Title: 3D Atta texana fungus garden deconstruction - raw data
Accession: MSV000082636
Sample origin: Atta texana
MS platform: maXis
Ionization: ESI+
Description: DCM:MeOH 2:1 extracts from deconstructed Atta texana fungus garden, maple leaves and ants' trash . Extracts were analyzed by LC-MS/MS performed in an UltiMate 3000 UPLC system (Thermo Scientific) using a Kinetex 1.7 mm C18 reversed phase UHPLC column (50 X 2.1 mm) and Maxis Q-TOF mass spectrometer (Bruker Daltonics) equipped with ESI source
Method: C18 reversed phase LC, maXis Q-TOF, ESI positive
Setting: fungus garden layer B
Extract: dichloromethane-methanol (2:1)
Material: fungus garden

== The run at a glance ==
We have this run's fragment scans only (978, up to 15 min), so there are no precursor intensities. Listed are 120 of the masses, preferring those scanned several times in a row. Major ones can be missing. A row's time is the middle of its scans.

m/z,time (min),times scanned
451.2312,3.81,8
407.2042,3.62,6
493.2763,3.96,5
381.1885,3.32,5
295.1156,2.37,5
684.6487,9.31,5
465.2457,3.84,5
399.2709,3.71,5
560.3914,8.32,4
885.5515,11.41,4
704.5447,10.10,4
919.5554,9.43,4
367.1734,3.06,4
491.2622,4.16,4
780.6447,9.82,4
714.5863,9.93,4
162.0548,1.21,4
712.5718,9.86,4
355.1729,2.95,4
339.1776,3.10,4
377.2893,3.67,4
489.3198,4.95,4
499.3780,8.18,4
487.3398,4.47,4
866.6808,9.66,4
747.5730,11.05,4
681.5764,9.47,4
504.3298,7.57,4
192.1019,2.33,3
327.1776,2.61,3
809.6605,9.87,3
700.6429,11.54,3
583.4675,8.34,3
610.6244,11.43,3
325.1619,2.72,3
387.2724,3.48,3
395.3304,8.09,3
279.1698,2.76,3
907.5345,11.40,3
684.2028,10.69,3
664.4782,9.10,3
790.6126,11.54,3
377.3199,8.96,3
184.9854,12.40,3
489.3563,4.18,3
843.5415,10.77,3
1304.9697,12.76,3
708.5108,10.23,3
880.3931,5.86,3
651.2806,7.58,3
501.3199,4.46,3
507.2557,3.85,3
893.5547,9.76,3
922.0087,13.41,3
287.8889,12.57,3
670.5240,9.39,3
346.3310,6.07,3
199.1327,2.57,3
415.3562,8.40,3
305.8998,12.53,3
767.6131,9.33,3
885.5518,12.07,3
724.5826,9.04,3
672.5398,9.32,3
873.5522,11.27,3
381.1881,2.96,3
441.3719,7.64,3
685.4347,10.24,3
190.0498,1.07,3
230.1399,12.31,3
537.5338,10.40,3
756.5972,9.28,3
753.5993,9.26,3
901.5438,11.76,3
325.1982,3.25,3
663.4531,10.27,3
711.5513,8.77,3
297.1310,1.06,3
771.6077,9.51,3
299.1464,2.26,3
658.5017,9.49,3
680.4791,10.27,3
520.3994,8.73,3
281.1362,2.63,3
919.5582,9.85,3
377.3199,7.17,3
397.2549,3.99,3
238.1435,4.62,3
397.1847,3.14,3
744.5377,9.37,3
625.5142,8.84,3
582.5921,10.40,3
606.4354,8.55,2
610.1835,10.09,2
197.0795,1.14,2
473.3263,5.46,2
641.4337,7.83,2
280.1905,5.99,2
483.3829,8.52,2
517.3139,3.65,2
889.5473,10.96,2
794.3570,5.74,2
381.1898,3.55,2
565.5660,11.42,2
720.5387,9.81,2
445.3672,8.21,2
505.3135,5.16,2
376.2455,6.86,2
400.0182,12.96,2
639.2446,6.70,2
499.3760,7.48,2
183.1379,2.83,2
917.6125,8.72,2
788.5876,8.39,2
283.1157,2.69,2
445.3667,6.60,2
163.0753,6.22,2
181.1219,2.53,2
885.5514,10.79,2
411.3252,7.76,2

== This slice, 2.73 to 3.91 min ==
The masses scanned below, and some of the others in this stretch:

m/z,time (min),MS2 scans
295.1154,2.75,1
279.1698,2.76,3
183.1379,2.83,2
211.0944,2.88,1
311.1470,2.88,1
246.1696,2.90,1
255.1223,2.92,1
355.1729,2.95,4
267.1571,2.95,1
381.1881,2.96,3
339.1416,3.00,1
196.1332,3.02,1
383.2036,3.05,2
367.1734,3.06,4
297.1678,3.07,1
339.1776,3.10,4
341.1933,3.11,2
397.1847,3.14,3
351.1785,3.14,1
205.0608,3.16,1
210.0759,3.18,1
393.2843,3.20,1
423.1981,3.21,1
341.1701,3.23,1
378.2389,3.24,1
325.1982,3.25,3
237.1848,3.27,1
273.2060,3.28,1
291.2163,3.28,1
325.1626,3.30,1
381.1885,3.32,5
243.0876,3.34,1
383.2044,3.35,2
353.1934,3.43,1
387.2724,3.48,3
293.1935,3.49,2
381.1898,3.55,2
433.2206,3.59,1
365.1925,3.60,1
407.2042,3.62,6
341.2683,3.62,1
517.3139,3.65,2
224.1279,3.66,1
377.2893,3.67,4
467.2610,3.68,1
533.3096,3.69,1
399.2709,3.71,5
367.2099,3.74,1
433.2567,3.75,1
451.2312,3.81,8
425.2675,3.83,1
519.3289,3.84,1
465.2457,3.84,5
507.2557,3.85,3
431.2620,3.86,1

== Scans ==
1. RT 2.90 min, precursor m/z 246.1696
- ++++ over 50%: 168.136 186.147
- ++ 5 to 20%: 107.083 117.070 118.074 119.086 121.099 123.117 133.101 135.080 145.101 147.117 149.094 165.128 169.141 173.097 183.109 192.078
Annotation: Tentative composition C12H24NO4+.

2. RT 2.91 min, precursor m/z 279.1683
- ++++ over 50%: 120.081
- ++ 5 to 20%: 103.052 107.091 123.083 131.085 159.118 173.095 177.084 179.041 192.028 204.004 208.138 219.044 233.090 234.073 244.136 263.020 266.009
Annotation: Tentatively H-Phe-Leu-OH, CC(C)CC(NC(=O)C(N)Cc1ccccc1)C(=O)O or a related isomer (C15H22N2O3, [M+H]+). Class: Carboxylic acids and derivatives. A better scan would help confirm this.
Annotated peaks: 120.081 = C8H10N+ | 131.085 = C10H11+

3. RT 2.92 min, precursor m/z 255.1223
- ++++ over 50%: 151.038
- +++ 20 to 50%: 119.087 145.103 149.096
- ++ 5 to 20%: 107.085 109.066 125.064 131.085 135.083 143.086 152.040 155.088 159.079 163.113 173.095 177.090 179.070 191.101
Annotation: Tentative composition C13H19O5+.
Annotated peaks: 107.085 = C8H11+ | 109.066 = C7H9O+ | 131.085 = C10H11+ | 143.086 = C11H11+ | 149.096 = C10H13O+ | 151.038 = C8H7O3+ | 173.095 = C12H13O+ | 177.090 = C11H13O2+ loss of C2H6O3 | 179.070 = C10H11O3+ loss of C3H8O2

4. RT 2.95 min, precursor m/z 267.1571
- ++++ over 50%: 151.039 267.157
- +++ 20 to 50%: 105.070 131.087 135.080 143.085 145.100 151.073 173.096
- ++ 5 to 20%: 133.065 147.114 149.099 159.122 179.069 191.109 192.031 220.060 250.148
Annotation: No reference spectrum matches. No formula scored well. By mass alone: 145.100 C11H13+.

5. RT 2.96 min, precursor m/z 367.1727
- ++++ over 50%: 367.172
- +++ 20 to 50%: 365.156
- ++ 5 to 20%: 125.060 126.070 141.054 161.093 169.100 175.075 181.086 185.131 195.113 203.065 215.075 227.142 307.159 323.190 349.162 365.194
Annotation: Tentative composition C17H28NaO7+. A better scan would help confirm this.

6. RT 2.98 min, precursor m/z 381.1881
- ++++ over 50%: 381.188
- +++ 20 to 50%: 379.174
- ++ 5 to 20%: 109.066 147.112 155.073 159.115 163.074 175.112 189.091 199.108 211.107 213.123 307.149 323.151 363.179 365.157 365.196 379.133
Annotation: Tentative composition C18H30NaO7+. A better scan would help confirm this.

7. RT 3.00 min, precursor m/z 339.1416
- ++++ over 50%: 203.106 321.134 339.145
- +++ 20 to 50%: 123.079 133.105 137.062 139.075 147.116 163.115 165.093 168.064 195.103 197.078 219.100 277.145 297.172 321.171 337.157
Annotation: Tentative composition C15H24NaO7+. A better scan would help confirm this.

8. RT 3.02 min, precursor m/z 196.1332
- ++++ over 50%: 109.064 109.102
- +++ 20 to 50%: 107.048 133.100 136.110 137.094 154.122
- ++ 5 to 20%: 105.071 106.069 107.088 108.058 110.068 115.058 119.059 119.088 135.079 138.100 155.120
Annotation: Ion formula C11H18NO2+; adduct and structure open. A better scan would help confirm this.

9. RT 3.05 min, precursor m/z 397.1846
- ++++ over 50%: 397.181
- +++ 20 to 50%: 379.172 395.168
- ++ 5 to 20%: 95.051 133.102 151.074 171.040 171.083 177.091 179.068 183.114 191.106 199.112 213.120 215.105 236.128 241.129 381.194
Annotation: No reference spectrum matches. No formula scored well. By mass alone: 171.040 C6H7N2O4+, 133.102 C10H13+.

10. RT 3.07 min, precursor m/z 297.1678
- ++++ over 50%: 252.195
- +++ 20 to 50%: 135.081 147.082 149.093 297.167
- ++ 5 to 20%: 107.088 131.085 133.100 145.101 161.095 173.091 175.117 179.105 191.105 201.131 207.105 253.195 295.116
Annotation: Tentative composition C16H25O5+. A better scan would help confirm this. Much of the strong signal is not assigned to this ion.

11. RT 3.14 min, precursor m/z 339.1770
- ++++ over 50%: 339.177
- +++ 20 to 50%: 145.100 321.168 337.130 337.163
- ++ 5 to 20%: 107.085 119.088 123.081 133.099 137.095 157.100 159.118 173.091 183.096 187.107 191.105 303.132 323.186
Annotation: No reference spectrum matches. No formula scored well. Neutral losses: H2O to 321.168. By mass alone: 173.091 C7H13N2O3+, 157.100 C12H13+, 145.100 C11H13+, 123.081 C8H11O+, 107.085 C8H11+.

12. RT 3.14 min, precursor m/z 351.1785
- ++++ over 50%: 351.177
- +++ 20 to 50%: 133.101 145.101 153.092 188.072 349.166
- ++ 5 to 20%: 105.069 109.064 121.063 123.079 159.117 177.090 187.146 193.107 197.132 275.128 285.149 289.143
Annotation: Tentative composition C17H28NaO6+. A better scan would help confirm this.

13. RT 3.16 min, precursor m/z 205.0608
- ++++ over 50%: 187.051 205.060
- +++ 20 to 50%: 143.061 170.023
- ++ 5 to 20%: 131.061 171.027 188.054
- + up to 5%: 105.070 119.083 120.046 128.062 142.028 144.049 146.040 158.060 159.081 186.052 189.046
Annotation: C10H9N2O3+; most likely C10H8N2O3 as [M+H]+. No structure assigned. A better scan would help confirm this.
Annotated peaks: 131.061 = C8H7N2+ loss of C2H2O3 | 143.061 = C9H7N2+ loss of CH2O3 | 187.051 = C10H7N2O2+ loss of H2O | 205.060 = C10H9N2O3+ (precursor)

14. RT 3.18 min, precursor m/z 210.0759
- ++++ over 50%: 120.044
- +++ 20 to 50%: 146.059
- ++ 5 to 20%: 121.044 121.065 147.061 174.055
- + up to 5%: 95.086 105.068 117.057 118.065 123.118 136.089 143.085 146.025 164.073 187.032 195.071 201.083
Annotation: C10H12NO4+; most likely C10H11NO4 as [M+H]+. No structure assigned. A better scan would help confirm this.
Possible structures for C10H11NO4 [M+H]+ (probability): 2-[[(2S)-2-Hydroxy-1-oxopropyl]amino]benzoic acid, CC(O)C(=O)Nc1ccccc1C(=O)O (0.34) | none of these (0.66)
Annotated peaks: 120.044 = C7H6NO+ loss of C3H6O3 | 121.065 = C8H9O+ loss of C2H3NO3 | 146.059 = C9H8NO+ loss of CH2O2 + H2O | 174.055 = C10H8NO2+ loss of 2 H2O

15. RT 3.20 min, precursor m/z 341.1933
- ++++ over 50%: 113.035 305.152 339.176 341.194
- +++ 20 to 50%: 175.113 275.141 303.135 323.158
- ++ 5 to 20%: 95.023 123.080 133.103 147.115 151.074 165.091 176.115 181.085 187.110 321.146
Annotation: Tentative composition C16H30NaO6+. Another ion of the same compound would help confirm this.

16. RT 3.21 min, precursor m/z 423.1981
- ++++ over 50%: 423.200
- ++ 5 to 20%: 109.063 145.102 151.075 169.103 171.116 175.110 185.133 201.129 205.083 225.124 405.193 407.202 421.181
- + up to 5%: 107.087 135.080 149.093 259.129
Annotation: Tentative composition C20H32NaO8+.

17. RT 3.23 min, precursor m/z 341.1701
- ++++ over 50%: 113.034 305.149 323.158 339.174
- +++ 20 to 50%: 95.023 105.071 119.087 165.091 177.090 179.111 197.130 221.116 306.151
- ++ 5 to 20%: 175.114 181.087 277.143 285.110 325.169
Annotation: Tentative composition C16H25N2O6+. A better scan would help confirm this.

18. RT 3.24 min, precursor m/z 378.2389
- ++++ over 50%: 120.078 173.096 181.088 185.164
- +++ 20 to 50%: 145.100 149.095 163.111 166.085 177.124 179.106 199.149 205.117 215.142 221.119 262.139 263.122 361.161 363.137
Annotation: C20H32N3O4+; most likely C20H31N3O4 as [M+H]+. No structure assigned. A better scan would help confirm this.
Possible structures for C20H31N3O4 [M+H]+ (probability): Val-Ile-Phe, CCC(C)C(NC(=O)C(N)C(C)C)C(=O)NC(Cc1ccccc1)C(=O)O (0.05) | Val-Leu-Phe, CC(C)CC(NC(=O)C(N)C(C)C)C(=O)NC(Cc1ccccc1)C(=O)O (0.05) | Leu-Val-Phe, CC(C)CC(N)C(=O)NC(C(=O)NC(Cc1ccccc1)C(=O)O)C(C)C (0.04) | Ile-Val-Phe, CCC(C)C(N)C(=O)NC(C(=O)NC(Cc1ccccc1)C(=O)O)C(C)C (0.03) | none of these (0.83)
Annotated peaks: 149.095 = C8H11N3+• | 163.111 = C11H15O+ | 166.085 = C9H12NO2+ | 173.096 = C12H13O+ | 177.124 = C7H17N2O3+ | 179.106 = C11H15O2+ | 181.088 = C13H11N+• | 185.164 = C10H21N2O+ | 199.149 = C15H19+ | 205.117 = C8H17N2O4+ | 215.142 = C15H19O+

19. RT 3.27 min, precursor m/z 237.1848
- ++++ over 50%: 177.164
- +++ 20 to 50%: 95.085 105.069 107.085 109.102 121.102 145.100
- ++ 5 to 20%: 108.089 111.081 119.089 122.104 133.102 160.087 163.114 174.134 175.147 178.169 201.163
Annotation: Ion formula C15H25O2+; adduct and structure open. A better scan would help confirm this.
Annotated peaks: 95.085 = C7H11+ | 105.069 = C8H9+ | 107.085 = C8H11+ | 111.081 = C7H11O+ | 121.102 = C9H13+ | 133.102 = C10H13+ | 177.164 = C13H21+ loss of C2H4O2 | 201.163 = C15H21+ loss of 2 H2O

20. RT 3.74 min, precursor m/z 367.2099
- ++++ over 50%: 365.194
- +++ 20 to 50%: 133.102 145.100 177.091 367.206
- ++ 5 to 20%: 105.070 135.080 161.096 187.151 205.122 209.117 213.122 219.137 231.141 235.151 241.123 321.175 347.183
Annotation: Tentative composition C20H31O6+.

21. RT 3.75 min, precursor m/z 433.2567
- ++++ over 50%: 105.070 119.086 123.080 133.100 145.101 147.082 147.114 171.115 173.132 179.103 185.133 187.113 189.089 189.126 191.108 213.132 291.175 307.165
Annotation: Ion formula C25H37O6+; adduct and structure open. A better scan would help confirm this.

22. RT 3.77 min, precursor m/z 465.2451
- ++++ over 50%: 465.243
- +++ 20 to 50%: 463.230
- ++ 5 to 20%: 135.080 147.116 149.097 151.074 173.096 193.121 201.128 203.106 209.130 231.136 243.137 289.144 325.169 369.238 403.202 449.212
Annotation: Tentative composition C23H38NaO8+.
Annotated peaks: 135.080 = C9H11O+ | 147.116 = C11H15+ | 149.097 = C10H13O+ | 151.074 = C7H12NaO2+ | 173.096 = C12H13O+ | 201.128 = C14H17O+ | 203.106 = C13H15O2+ | 231.136 = C13H20NaO2+ | 369.238 = C22H34NaO3+ loss of CH4O5 | 449.212 = C22H34NaO8+ loss of CH4 | 465.243 = C23H38NaO8+ (precursor)

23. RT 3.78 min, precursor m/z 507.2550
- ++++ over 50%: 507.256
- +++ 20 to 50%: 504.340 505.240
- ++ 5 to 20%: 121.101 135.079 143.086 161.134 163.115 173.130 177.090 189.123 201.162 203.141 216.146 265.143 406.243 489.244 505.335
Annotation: Tentative composition C27H39O9+. A better scan would help confirm this.

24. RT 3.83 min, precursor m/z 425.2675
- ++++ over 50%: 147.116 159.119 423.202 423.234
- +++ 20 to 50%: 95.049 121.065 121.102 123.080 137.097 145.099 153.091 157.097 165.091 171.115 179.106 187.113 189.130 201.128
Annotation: Tentative composition C27H37O4+.

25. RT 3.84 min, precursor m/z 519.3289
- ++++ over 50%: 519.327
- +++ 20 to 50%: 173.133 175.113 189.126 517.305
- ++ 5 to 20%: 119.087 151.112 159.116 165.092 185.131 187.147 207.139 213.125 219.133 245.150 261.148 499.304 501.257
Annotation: Tentative composition C28H48NaO7+. A better scan would help confirm this.
Annotated peaks: 151.112 = C10H15O+ | 159.116 = C12H15+ | 165.092 = C10H13O2+ | 173.133 = C13H17+ | 185.131 = C14H17+ | 187.147 = C14H19+ | 207.139 = C13H19O2+ | 213.125 = C13H18NaO+ | 245.150 = C14H22NaO2+ | 261.148 = C16H21O3+ | 519.327 = C28H48NaO7+ (precursor)

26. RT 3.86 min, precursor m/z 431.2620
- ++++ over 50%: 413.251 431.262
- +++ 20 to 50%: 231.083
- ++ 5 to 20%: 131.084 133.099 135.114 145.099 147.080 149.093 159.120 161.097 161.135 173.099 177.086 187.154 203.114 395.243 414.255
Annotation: C20H40NaO8+; most likely C20H40O8 as [M+Na]+. No structure assigned. A better scan would help confirm this.
Annotated peaks: 131.084 = C10H11+ | 147.080 = C10H11O+ | 149.093 = C8H14NaO+ | 231.083 = C8H16NaO6+ | 413.251 = C20H38NaO7+ loss of H2O | 431.262 = C20H40NaO8+ (precursor)

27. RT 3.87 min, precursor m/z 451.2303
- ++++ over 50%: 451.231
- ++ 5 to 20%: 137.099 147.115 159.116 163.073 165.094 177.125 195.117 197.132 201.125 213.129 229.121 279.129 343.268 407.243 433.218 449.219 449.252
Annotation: Tentative composition C24H35O8+. A better scan would help confirm this.

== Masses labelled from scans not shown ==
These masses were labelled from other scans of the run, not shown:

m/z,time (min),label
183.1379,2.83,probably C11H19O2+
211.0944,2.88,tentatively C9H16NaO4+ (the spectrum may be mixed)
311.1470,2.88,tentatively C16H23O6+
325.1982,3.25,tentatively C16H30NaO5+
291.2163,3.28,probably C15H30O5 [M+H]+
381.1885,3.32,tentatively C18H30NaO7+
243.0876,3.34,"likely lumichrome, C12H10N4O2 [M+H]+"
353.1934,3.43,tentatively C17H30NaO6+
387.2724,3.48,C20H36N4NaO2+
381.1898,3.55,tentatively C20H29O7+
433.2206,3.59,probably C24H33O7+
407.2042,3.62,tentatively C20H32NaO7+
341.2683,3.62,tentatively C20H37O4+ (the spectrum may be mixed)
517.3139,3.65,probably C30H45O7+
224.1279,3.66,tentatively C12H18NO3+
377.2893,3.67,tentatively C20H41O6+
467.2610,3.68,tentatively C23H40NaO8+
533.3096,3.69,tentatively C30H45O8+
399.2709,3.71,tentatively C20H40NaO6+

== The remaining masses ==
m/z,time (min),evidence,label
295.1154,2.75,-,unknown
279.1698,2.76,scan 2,"tentatively H-Phe-Leu-OH or an isomer, C15H22N2O3 [M+H]+"
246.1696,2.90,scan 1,tentatively C12H24NO4+
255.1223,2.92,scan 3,tentatively C13H19O5+
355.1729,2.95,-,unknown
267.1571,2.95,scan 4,unknown
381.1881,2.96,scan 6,tentatively C18H30NaO7+
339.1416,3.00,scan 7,tentatively C15H24NaO7+
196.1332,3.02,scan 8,probably C11H18NO2+
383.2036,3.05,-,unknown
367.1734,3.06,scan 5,tentatively C17H28NaO7+
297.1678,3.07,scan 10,tentatively C16H25O5+ (the spectrum may be mixed)
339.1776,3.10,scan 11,unknown
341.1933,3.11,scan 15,tentatively C16H30NaO6+
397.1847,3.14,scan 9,unknown
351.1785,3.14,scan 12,tentatively C17H28NaO6+
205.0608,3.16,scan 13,probably C10H8N2O3 [M+H]+
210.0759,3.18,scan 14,probably C10H11NO4 [M+H]+
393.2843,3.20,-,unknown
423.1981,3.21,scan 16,tentatively C20H32NaO8+
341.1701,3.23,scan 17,tentatively C16H25N2O6+
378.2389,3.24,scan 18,probably C20H31N3O4 [M+H]+
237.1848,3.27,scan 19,probably C15H25O2+
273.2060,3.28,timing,probably [M+H-H2O]+ of the molecule that gives 291.2163 (C15H30O5)
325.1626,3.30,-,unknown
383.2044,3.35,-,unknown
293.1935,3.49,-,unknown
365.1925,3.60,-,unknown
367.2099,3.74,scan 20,tentatively C20H31O6+
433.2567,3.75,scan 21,probably C25H37O6+
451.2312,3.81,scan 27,tentatively C24H35O8+
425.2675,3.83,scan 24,tentatively C27H37O4+
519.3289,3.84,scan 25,tentatively C28H48NaO7+
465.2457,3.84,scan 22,tentatively C23H38NaO8+
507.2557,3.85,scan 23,tentatively C27H39O9+
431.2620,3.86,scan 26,probably C20H40O8 [M+Na]+

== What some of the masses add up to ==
- At 3.28 min, 2 masses probably come from one molecule, C15H30O5: 291.2163 [M+H]+ and 273.2060 [M+H-H2O]+.